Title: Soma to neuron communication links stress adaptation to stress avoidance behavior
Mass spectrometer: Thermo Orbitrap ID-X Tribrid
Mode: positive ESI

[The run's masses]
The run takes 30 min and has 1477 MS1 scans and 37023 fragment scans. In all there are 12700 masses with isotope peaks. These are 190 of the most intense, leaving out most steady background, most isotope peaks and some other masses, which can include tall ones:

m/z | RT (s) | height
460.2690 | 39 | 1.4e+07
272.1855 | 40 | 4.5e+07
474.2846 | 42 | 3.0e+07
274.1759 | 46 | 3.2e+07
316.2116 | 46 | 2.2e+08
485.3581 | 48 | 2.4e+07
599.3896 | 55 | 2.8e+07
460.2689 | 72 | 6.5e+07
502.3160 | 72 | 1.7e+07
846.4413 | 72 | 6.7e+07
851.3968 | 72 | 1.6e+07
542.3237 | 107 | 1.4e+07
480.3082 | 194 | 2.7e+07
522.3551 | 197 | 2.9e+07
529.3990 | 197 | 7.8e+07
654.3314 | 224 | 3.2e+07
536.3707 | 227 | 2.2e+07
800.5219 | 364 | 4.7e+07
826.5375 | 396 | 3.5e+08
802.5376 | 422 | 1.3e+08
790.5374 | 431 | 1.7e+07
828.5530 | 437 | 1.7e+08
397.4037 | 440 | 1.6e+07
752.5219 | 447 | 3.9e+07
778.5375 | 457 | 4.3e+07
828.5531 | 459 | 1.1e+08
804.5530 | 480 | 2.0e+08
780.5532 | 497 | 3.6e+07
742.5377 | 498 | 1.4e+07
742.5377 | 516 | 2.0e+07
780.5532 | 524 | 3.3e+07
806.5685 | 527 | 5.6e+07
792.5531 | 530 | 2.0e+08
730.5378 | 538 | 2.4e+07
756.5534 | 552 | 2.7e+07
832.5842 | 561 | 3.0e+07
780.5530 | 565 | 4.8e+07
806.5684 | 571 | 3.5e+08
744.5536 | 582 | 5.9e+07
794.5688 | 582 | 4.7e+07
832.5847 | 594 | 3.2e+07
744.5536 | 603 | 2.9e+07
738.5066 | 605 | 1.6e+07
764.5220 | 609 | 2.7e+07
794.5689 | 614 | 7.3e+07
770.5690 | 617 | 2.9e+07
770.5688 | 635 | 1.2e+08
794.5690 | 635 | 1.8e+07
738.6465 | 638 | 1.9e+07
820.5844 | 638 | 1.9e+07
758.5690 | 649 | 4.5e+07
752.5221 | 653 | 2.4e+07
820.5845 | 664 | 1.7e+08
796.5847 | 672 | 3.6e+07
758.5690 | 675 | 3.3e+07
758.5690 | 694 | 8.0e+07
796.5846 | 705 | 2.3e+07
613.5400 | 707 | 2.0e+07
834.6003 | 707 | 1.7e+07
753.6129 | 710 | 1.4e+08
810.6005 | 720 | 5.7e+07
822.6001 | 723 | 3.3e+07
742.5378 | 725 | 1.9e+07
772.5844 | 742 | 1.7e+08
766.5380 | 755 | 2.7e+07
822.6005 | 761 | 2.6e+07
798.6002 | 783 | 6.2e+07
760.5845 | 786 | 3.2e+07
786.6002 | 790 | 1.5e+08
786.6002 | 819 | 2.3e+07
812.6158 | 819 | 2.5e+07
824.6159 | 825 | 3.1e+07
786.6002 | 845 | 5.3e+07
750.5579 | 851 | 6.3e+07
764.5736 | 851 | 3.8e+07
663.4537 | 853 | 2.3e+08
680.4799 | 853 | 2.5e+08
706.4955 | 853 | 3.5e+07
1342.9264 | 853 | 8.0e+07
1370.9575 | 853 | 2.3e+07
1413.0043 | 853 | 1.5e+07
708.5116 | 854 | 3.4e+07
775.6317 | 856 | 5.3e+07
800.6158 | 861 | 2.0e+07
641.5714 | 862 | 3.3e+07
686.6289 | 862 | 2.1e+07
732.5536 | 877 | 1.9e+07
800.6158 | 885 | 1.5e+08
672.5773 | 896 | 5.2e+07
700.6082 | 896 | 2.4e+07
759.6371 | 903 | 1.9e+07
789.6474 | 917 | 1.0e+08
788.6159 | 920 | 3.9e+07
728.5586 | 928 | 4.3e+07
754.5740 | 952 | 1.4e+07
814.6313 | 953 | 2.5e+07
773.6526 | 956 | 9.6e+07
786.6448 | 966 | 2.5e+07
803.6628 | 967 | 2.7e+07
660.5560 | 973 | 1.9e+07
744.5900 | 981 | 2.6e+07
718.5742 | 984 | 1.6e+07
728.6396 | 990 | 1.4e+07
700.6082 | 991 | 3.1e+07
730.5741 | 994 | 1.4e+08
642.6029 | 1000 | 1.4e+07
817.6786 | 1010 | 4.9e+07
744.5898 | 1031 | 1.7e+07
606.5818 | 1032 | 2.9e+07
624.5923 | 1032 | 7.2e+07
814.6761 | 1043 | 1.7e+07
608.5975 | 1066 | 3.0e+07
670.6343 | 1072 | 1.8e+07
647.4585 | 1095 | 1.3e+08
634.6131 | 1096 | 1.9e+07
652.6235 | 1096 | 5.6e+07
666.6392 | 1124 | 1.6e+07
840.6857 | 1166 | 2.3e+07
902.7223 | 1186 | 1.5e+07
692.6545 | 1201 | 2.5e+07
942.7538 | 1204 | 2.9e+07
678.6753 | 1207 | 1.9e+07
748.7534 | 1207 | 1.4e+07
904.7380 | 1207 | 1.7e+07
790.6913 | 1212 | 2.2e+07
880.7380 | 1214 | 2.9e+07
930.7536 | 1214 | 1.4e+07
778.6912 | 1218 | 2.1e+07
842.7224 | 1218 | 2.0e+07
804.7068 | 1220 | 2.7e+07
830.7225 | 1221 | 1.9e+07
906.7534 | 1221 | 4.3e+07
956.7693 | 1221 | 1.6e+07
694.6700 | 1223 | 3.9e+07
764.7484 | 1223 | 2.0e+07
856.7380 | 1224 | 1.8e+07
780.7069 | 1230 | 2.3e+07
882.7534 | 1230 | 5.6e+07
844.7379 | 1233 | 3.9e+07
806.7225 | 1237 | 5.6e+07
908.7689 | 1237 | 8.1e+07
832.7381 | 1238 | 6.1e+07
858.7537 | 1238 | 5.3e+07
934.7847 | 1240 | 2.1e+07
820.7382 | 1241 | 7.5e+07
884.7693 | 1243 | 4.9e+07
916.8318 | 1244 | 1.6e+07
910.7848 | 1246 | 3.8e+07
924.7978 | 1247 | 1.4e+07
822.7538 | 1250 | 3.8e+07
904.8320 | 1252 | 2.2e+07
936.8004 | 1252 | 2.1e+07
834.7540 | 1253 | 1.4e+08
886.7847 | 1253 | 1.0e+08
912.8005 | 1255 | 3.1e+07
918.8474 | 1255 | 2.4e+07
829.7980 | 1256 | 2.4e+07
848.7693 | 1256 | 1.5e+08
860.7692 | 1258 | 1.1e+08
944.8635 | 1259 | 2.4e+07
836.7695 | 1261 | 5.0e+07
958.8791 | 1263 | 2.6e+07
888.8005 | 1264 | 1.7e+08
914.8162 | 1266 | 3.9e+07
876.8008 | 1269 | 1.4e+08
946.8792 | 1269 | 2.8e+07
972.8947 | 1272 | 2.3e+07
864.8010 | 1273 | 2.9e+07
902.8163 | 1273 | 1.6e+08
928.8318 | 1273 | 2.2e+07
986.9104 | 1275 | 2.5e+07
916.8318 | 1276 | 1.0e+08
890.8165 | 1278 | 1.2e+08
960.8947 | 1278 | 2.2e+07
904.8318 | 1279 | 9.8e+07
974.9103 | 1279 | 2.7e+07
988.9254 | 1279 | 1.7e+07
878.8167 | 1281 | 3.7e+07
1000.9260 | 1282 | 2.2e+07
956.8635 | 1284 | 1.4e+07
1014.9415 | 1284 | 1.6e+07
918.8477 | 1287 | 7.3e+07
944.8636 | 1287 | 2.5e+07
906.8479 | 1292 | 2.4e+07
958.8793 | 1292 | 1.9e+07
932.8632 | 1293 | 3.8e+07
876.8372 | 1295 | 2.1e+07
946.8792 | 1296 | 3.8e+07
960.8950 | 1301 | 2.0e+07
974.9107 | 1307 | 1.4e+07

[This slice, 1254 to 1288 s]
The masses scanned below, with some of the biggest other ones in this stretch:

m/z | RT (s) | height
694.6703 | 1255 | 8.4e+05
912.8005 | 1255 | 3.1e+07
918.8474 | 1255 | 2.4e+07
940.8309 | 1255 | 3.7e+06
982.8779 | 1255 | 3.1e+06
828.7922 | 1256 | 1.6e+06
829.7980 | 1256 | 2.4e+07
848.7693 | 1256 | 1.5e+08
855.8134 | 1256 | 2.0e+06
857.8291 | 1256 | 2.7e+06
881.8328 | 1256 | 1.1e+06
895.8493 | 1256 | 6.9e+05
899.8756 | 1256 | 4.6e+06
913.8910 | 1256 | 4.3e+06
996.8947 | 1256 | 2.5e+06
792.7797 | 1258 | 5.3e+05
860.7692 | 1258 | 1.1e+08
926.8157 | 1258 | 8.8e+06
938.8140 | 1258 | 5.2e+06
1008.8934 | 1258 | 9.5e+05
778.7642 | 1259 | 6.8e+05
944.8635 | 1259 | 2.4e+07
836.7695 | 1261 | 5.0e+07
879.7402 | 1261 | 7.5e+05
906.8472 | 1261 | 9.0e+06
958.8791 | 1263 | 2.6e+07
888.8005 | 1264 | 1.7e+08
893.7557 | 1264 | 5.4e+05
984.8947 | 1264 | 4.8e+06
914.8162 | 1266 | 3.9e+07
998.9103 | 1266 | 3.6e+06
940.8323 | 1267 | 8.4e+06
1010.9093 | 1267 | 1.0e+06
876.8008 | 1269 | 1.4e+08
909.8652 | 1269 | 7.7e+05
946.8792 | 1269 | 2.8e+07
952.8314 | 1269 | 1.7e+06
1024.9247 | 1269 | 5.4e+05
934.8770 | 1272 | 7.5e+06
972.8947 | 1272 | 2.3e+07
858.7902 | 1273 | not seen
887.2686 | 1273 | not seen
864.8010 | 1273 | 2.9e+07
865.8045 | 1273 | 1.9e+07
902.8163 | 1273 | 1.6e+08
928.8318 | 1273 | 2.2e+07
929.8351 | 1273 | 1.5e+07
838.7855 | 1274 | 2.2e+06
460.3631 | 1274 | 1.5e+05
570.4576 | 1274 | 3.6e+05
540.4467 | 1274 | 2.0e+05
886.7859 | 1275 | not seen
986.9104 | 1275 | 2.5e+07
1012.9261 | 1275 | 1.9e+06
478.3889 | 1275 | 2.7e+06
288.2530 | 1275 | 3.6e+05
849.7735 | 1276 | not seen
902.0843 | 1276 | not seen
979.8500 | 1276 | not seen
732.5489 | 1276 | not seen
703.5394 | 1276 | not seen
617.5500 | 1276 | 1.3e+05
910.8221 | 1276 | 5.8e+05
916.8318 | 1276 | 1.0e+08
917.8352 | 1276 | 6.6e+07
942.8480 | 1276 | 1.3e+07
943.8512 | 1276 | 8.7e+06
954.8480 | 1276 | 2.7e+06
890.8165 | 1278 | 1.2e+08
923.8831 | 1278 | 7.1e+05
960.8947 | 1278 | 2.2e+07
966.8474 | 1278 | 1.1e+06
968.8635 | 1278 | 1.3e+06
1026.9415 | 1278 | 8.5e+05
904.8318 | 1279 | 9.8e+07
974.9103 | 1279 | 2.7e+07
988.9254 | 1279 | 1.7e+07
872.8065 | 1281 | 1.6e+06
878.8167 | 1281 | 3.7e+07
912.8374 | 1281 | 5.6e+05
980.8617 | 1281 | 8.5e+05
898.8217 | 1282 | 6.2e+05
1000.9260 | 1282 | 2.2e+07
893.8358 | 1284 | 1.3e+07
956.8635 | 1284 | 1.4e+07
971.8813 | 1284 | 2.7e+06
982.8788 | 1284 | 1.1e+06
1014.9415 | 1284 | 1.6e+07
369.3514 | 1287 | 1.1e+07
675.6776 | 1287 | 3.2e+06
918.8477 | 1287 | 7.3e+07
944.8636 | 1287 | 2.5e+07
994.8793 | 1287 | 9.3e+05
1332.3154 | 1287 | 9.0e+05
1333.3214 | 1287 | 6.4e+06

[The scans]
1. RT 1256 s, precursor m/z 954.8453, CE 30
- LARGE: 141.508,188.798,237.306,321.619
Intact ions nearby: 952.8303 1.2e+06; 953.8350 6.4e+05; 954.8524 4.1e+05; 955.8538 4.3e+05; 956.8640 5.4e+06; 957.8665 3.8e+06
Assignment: Ion formula probably C61H112NO6+. This scan alone may not settle the call. Much of the strong signal is not assigned to this ion.

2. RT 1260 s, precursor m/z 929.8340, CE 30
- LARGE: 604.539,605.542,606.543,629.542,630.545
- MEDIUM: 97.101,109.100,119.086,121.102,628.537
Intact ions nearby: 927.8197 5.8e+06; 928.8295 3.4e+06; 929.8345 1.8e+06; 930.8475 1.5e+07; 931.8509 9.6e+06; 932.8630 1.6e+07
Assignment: Ion formula C59H110NO6+; adduct and structure open. The selected precursor is its M+1 isotope peak.

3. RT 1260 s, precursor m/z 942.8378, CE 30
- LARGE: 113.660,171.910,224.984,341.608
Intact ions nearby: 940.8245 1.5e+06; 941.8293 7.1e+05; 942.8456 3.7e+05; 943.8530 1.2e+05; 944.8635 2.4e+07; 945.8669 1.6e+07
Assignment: Ion formula probably C60H110NO6+. The selected precursor is its M+2 isotope peak.

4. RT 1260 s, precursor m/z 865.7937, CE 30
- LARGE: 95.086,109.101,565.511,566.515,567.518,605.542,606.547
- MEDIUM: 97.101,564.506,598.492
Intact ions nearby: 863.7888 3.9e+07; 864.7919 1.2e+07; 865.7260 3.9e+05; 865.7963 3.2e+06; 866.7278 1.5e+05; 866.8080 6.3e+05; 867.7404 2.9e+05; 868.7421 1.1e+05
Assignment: Ion formula probably C53H105N2O6+. Another ion of the same compound would help confirm this.

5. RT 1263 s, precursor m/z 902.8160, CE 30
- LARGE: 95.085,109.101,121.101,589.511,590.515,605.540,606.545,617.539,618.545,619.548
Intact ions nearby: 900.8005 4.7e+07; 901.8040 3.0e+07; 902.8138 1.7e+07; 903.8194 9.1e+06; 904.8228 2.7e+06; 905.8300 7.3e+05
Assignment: Ion formula C57H108NO6+; adduct and structure open.

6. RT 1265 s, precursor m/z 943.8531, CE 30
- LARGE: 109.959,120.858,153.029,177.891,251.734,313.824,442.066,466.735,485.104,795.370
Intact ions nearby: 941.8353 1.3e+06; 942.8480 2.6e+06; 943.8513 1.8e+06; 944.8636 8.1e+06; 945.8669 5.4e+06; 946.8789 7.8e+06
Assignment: Ion formula C60H112NO6+; adduct and structure open. The selected precursor is its M+1 isotope peak.

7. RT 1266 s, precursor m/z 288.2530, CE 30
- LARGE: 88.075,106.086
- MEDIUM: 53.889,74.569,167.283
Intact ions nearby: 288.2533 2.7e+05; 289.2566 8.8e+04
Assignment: [M+H]+ of C16H33NO3; probably Lauryl diethanolamide, CCCCCCCCCCCC(=O)N(CCO)CCO or a near isomer. (p = 0.71).
Peak formulas, by exact mass:
- 88.075: C4H10NO+
- 106.086: C4H12NO2+
Possible structures for C16H33NO3 [M+H]+ (probability):
- Lauryl diethanolamide, CCCCCCCCCCCC(=O)N(CCO)CCO (0.39)
- other (0.61)

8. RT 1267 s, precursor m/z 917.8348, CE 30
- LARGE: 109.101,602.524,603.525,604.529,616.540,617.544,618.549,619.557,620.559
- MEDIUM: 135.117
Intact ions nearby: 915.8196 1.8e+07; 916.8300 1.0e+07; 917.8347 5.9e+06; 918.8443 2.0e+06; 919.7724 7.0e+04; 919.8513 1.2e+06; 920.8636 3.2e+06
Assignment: Ion formula C58H110NO6+; adduct and structure open. The selected precursor is its M+1 isotope peak.

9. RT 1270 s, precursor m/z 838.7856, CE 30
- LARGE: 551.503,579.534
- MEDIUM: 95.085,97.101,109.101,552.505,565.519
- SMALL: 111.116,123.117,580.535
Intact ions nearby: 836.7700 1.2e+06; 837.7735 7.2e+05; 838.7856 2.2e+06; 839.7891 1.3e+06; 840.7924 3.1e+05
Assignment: triacylglycerol; TG 49:0; C52H100O6; [M+NH4]+.
Peak formulas, by exact mass:
- 95.085: C7H11+
- 97.101: C7H13+
- 109.101: C8H13+
- 111.116: C8H15+
- 123.117: C9H15+
- 551.503: C35H67O4+
- 565.519: C36H69O4+
- 579.534: C37H71O4+

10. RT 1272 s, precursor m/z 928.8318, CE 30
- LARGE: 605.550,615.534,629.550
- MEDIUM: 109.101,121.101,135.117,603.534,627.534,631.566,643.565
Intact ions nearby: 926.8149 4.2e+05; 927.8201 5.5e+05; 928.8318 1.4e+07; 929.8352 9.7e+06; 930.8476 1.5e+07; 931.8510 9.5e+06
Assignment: Level 3: TG 56:4 | C59H106O6 | [M+NH4]+.
Peak formulas, by exact mass:
- 109.101: C8H13+
- 121.101: C9H13+
- 135.117: C10H15+
- 603.534: C39H71O4+
- 605.550: C39H73O4+
- 615.534: C40H71O4+
- 627.534: C41H71O4+
- 629.550: C41H73O4+
- 631.566: C41H75O4+
- 643.565: C42H75O4+

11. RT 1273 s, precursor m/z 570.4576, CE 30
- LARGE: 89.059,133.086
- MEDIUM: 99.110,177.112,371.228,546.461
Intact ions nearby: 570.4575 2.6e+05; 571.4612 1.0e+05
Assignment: C29H64NO9+; most likely C29H60O9 as [M+NH4]+. No structure assigned. (p = 0.95).
Peak formulas, by exact mass:
- 89.059: C4H9O2+
- 133.086: C6H13O3+
- 177.112: C8H17O4+
Possible structures for C29H60O9 [M+NH4]+ (probability):
- CCCCCCCCCCCC(C)OCCOCCOCCOCCOCCOCCOCCOCCO (0.26)
- CCCCCCCCCCCCCOCCOCCOCCOCCOCCOCCOCCOCCO (0.14)
- CCCCCCCCCCC(CC)OCCOCCOCCOCCOCCOCCOCCOCCO (in silico) (0.04)
- CCCCCCC(CCCCCC)OCCOCCOCCOCCOCCOCCOCCOCCO (in silico) (0.03)
- other (0.53)

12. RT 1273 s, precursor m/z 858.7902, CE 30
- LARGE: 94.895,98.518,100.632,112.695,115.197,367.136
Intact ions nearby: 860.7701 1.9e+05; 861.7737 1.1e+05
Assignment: Ion formula probably C55H104NO5+. Another ion of the same compound would help confirm this. Much of the strong signal is not assigned to this ion.

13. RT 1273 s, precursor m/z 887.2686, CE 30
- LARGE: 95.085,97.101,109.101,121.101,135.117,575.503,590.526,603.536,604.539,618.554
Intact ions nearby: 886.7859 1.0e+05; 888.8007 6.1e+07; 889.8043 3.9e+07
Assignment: Small ions: 121.101 C9H13+, 109.101 C8H13+, 97.101 C7H13+, 95.085 C7H11+.

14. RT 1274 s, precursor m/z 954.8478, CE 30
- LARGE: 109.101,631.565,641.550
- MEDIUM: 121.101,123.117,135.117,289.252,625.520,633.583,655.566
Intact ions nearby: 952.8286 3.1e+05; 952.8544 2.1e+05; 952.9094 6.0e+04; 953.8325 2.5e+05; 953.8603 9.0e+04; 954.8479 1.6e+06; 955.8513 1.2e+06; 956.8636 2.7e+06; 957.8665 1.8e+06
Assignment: Ion formula C61H112NO6+; adduct and structure open. (p = 0.99).
Peak formulas, by exact mass:
- 109.101: C8H13+
- 121.101: C9H13+
- 123.117: C9H15+
- 135.117: C10H15+
- 289.252: C20H33O+
- 631.565: C41H75O4+
- 633.583: C44H75NO+•
- 641.550: C42H73O4+
- 655.566: C43H75O4+

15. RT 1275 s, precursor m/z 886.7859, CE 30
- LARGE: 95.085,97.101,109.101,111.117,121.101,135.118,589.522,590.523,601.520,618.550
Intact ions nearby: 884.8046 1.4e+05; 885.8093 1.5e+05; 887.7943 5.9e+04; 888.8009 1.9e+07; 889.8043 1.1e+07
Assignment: Ion formula probably C56H104NO6+.
Peak formulas, by exact mass:
- 95.085: C7H11+
- 97.101: C7H13+
- 109.101: C8H13+
- 111.117: C8H15+
- 121.101: C9H13+

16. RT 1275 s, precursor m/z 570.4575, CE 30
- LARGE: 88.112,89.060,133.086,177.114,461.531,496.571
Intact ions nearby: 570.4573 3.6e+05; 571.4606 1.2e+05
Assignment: Ion formula C29H64NO9+; adduct and structure open. (p = 0.97). Likely class: Organooxygen compounds.
Peak formulas, by exact mass:
- 89.060: C4H9O2+
- 133.086: C6H13O3+
- 177.114: C11H15NO+•

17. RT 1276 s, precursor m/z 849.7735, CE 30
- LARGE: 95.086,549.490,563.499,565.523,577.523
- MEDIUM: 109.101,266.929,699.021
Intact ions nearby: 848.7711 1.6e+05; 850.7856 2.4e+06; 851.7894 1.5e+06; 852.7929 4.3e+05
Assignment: Ion formula C53H102NO6+; adduct and structure open. The selected precursor is its M+1 isotope peak.

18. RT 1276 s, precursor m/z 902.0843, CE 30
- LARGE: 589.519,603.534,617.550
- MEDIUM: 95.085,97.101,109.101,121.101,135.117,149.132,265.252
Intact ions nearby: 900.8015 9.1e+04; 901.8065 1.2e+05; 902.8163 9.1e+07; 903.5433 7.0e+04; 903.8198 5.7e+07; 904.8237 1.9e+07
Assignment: Small ions: 149.132 C11H17+, 135.117 C10H15+, 121.101 C9H13+, 109.101 C8H13+, 97.101 C7H13+, 95.085 C7H11+.

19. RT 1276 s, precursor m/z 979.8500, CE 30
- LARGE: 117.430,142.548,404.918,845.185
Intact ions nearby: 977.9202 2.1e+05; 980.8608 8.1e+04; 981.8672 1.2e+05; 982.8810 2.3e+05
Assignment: Ion formula probably C63H112NO6+. The selected precursor is its M+1 isotope peak.

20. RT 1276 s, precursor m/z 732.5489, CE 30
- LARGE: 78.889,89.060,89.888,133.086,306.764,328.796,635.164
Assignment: Ion formula probably C36H78NO13+. This scan alone may not settle the call. Much of the strong signal is not assigned to this ion.

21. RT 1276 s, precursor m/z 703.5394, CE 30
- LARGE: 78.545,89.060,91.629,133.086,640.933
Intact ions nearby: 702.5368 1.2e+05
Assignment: Ion formula probably C35H76NO12+. The selected precursor is its M+1 isotope peak. (p = 0.70)

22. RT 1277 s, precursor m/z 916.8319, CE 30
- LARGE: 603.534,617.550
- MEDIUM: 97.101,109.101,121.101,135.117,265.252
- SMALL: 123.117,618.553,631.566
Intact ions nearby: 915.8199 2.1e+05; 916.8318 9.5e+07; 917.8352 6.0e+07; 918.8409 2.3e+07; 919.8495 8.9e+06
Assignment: Lipid: TG 55:3 (C58H106O6, [M+NH4]+). Sum composition; the individual chains are not resolved.
Peak formulas, by exact mass:
- 97.101: C7H13+
- 109.101: C8H13+
- 121.101: C9H13+
- 123.117: C9H15+
- 135.117: C10H15+
- 265.252: C18H33O+
- 603.534: C39H71O4+
- 617.550: C40H73O4+
- 631.566: C41H75O4+

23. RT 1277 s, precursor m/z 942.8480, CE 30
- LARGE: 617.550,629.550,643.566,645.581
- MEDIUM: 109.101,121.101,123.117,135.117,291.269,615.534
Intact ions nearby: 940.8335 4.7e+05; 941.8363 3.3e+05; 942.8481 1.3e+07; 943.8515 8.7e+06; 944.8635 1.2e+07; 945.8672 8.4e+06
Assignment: Level 3: TG 57:4 | C60H108O6 | [M+NH4]+.
Peak formulas, by exact mass:
- 109.101: C8H13+
- 121.101: C9H13+
- 123.117: C9H15+
- 135.117: C10H15+
- 291.269: C20H35O+
- 615.534: C40H71O4+
- 617.550: C40H73O4+
- 629.550: C41H73O4+
- 643.566: C42H75O4+
- 645.581: C42H77O4+

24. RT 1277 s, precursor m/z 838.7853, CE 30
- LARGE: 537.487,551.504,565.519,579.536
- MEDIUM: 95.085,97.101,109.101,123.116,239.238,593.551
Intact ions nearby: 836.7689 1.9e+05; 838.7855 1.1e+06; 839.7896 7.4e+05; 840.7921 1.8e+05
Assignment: Level 3: TG 49:0 | C52H100O6 | [M+NH4]+.
Peak formulas, by exact mass:
- 95.085: C7H11+
- 97.101: C7H13+
- 109.101: C8H13+
- 123.116: C9H15+
- 537.487: C34H65O4+
- 551.504: C35H67O4+
- 565.519: C36H69O4+
- 593.551: C38H73O4+

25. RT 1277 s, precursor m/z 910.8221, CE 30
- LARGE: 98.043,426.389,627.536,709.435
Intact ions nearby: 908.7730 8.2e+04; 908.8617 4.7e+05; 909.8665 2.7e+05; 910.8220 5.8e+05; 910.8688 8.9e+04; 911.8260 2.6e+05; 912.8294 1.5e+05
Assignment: Ion formula probably C59H108NO5+. Another ion of the same compound would help confirm this. Much of the strong signal is not assigned to this ion.

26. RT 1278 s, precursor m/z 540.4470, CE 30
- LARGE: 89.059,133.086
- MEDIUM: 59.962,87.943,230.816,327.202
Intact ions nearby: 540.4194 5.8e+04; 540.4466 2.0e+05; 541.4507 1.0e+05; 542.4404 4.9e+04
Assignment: Tentatively CCCCCCCCCCCCCCOCCOCCOCCOCCOCCOCCOCCO or a related isomer (C28H58O8, [M+NH4]+). (p = 0.58)

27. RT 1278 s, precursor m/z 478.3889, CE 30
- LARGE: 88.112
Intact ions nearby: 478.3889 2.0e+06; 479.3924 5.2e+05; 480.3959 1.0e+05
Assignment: Ion formula probably C29H52NO4+. (p = 0.82).
Peak formulas, by exact mass:
- 88.112: C5H14N+

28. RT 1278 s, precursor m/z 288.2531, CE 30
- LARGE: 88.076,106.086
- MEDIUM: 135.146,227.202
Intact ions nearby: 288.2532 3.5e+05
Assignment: [M+H]+ of C16H33NO3: Lauryl diethanolamide, CCCCCCCCCCCC(=O)N(CCO)CCO, or an isomer much like it. (p = 0.99).
Peak formulas, by exact mass:
- 88.076: C4H10NO+
- 106.086: C4H12NO2+
Possible structures for C16H33NO3 [M+H]+ (probability):
- Lauryl diethanolamide, CCCCCCCCCCCC(=O)N(CCO)CCO (0.16)
- other (0.84)

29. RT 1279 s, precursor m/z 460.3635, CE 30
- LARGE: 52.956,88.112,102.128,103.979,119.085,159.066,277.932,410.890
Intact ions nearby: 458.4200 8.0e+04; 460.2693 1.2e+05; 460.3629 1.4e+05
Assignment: Ion formula C25H50NO6+; adduct and structure open. This scan alone may not settle the call. (p = 0.95).
Peak formulas, by exact mass:
- 119.085: C9H11+
- 159.066: C7H11O4+

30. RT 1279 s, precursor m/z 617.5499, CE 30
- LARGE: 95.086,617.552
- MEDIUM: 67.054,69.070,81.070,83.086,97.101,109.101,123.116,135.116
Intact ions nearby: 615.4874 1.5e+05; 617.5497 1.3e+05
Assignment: Appears at about the same time as scan 22, which has this ion among its fragments, so it may be a piece formed before the scan. From this scan alone: Ion formula probably C40H73O4+.
Peak formulas, by exact mass:
- 67.054: C5H7+
- 69.070: C5H9+
- 81.070: C6H9+
- 83.086: C6H11+
- 95.086: C7H11+
- 97.101: C7H13+
- 109.101: C8H13+
- 123.116: C9H15+
- 135.116: C10H15+
- 617.552: C40H73O4+ precursor

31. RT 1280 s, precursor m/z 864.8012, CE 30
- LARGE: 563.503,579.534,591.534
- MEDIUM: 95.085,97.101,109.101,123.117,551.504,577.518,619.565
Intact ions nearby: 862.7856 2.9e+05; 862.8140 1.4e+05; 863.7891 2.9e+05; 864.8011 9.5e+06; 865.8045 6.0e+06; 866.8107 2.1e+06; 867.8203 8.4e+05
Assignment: [M+NH4]+ of TG 51:1, C54H102O6 (rule-based lipid annotation).
Peak formulas, by exact mass:
- 95.085: C7H11+
- 97.101: C7H13+
- 109.101: C8H13+
- 123.117: C9H15+
- 551.504: C35H67O4+
- 563.503: C36H67O4+
- 577.518: C37H69O4+
- 579.534: C37H71O4+
- 591.534: C38H71O4+
- 619.565: C40H75O4+

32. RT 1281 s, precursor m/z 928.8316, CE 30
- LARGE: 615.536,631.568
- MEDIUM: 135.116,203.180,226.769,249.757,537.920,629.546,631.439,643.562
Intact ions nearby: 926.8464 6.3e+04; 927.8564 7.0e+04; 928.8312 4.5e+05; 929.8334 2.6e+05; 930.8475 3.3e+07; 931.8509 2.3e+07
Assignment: Level 3: TG 56:4 | C59H106O6 | [M+NH4]+.
Peak formulas, by exact mass:
- 135.116: C10H15+

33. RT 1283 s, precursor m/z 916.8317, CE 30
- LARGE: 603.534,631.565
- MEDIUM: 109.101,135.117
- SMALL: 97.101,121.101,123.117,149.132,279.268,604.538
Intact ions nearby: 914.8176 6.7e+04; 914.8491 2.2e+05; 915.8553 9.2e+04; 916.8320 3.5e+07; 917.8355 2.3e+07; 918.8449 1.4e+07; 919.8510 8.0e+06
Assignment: triacylglycerol; TG 55:3; C58H106O6; [M+NH4]+.
Peak formulas, by exact mass:
- 97.101: C7H13+
- 109.101: C8H13+
- 121.101: C9H13+
- 123.117: C9H15+
- 135.117: C10H15+
- 149.132: C11H17+
- 279.268: C19H35O+
- 603.534: C39H71O4+
- 631.565: C41H75O4+

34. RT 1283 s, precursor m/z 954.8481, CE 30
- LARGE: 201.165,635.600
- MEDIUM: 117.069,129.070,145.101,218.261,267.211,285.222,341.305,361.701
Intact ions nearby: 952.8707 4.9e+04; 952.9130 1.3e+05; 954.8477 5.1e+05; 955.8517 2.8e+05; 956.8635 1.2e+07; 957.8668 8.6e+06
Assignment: Ion formula C61H112NO6+; adduct and structure open. (p = 1.00).
Peak formulas, by exact mass:
- 117.069: C9H9+
- 129.070: C10H9+
- 145.101: C11H13+
- 267.211: C20H27+
- 285.222: C20H29O+
- 341.305: C21H41O3+
- 635.600: C44H77NO+•

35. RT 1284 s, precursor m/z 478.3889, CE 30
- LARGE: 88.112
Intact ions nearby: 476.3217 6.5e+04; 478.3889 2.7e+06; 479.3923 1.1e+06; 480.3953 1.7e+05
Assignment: Ion formula C29H52NO4+; adduct and structure open. (p = 0.93).
Peak formulas, by exact mass:
- 88.112: C5H14N+

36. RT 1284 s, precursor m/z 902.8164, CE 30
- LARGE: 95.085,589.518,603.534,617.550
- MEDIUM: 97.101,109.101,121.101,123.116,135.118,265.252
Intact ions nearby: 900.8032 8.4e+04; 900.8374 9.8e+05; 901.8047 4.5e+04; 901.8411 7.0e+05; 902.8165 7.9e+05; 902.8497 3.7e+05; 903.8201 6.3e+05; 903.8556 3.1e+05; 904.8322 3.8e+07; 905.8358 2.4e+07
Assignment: triacylglycerol; TG 54:3; C57H104O6; [M+NH4]+.
Peak formulas, by exact mass:
- 95.085: C7H11+
- 97.101: C7H13+
- 109.101: C8H13+
- 121.101: C9H13+
- 123.116: C9H15+
- 265.252: C18H33O+
- 589.518: C38H69O4+
- 603.534: C39H71O4+
- 617.550: C40H73O4+

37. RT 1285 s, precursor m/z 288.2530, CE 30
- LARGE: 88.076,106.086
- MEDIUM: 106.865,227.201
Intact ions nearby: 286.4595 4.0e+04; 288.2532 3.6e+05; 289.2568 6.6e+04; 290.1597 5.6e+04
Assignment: [M+H]+ of C16H33NO3: Lauryl diethanolamide, CCCCCCCCCCCC(=O)N(CCO)CCO, or an isomer much like it. (p = 0.99).
Peak formulas, by exact mass:
- 88.076: C4H10NO+
- 106.086: C4H12NO2+
- 227.201: C14H27O2+ loss of C2H7NO
Possible structures for C16H33NO3 [M+H]+ (probability):
- Lauryl diethanolamide, CCCCCCCCCCCC(=O)N(CCO)CCO (0.16)
- other (0.84)

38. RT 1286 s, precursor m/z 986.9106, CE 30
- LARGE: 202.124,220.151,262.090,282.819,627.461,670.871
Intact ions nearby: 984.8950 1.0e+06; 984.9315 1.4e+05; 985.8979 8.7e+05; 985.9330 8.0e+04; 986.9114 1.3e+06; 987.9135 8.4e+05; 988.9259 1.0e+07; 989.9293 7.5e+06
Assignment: Ion formula probably C63H120NO6+. Much of the strong signal is not assigned to this ion.

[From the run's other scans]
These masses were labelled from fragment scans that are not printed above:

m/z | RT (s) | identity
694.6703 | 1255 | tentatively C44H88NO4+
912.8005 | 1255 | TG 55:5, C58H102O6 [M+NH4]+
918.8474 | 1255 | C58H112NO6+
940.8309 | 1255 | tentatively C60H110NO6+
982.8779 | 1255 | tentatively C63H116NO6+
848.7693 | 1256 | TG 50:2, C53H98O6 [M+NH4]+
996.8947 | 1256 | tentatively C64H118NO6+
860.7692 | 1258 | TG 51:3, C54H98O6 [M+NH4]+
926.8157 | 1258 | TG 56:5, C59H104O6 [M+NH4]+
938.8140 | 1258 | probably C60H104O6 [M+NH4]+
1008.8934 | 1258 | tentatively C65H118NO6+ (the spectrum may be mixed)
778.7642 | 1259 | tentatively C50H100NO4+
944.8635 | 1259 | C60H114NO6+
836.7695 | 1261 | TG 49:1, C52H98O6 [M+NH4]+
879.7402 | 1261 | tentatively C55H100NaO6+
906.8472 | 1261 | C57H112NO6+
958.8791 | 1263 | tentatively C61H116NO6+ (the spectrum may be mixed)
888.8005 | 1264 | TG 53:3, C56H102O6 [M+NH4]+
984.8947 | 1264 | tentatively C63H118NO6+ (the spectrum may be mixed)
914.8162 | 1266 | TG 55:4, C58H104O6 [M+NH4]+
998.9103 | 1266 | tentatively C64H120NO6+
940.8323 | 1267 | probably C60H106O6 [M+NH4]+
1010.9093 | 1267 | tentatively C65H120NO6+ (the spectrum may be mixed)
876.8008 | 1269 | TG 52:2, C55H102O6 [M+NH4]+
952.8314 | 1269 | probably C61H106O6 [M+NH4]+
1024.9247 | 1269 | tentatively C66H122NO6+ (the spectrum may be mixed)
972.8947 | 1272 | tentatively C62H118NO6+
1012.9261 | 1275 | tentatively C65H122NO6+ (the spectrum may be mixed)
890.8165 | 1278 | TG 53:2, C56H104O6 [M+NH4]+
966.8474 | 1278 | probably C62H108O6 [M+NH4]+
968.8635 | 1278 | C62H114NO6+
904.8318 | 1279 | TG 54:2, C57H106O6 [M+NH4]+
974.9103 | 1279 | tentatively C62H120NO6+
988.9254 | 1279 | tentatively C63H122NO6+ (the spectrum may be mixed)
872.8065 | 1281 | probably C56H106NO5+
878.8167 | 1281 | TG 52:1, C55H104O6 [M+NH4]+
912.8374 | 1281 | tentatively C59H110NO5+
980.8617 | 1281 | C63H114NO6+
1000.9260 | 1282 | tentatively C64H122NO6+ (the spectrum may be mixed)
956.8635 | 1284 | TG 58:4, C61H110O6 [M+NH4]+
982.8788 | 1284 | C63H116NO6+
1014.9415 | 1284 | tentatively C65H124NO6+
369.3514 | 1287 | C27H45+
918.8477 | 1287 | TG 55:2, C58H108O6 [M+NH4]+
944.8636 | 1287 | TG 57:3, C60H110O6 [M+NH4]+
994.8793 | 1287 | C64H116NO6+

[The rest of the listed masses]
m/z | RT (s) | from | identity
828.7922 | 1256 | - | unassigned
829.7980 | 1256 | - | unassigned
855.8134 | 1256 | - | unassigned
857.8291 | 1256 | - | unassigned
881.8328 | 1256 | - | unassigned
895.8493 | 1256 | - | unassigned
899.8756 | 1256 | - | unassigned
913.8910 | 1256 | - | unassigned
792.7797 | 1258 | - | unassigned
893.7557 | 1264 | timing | probably [M+Na]+ of the molecule that gives 888.8005 (TG 53:3)
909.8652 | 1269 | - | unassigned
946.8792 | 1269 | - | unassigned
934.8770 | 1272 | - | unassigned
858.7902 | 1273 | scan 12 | tentatively C55H104NO5+ (the spectrum may be mixed) (not in the survey scan, so doubtful)
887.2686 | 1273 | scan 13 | unassigned
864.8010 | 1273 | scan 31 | TG 51:1, C54H102O6 [M+NH4]+
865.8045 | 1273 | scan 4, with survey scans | probably an isotope peak of 864.8010, and not the ion that its scan alone suggests
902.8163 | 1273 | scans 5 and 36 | TG 54:3, C57H104O6 [M+NH4]+
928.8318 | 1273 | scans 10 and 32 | TG 56:4, C59H106O6 [M+NH4]+
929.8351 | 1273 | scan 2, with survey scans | probably an isotope peak of 928.8318
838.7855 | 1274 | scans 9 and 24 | TG 49:0, C52H100O6 [M+NH4]+
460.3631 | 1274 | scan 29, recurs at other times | probably C25H50NO6+ (perhaps background, or a peak's tail)
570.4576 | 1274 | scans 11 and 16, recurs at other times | probably C29H60O9 [M+NH4]+ (perhaps background, or a peak's tail)
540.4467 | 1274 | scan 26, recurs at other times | tentatively CCCCCCCCCCCCCCOCCOCCOCCOCCOCCOCCOCCO or an isomer, C28H58O8 [M+NH4]+, usually a lab contaminant (perhaps background, or a peak's tail)
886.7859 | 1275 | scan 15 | tentatively C56H104NO6+ (not in the survey scan, so doubtful)
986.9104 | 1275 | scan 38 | tentatively C63H120NO6+ (the spectrum may be mixed)
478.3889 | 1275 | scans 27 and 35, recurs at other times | tentatively C29H52NO4+ (perhaps background, or a peak's tail)
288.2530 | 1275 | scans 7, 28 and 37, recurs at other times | likely Lauryl diethanolamide or an isomer, C16H33NO3 [M+H]+, usually a lab contaminant (perhaps background, or a peak's tail)
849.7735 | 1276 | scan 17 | perhaps an isotope peak of C53H102NO6+ (not in the survey scan, so doubtful)
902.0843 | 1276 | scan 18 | unassigned
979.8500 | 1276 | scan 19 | perhaps an isotope peak of C63H112NO6+ (not in the survey scan, so doubtful)
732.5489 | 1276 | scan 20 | tentatively C36H78NO13+ (the spectrum may be mixed) (not in the survey scan, so doubtful)
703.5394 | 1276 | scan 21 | perhaps an isotope peak of C35H76NO12+ (not in the survey scan, so doubtful)
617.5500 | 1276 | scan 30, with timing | C40H73O4+, probably an in-source fragment of the molecule that gives 916.8318 (TG 55:3)
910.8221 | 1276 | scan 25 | tentatively C59H108NO5+ (the spectrum may be mixed)
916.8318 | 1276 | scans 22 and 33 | TG 55:3, C58H106O6 [M+NH4]+
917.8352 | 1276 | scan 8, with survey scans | probably an isotope peak of 916.8318
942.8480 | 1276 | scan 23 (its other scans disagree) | TG 57:4, C60H108O6 [M+NH4]+
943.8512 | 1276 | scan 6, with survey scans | probably an isotope peak of 942.8480
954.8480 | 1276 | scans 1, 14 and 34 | tentatively C61H112NO6+ (the spectrum may be mixed)
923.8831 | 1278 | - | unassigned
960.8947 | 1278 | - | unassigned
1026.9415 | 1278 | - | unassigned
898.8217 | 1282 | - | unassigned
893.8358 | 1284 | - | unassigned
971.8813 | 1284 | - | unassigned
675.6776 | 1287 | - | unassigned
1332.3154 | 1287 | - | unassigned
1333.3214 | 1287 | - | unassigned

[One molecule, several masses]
- At 1264 s, 2 masses probably come from one molecule, TG 53:3 (C56H102O6): 888.8005 [M+NH4]+ and 893.7557 [M+Na]+.
- At 1276 s, 2 masses probably come from one molecule, TG 55:3 (C58H106O6): 916.8318 [M+NH4]+ and 617.5500 fragment.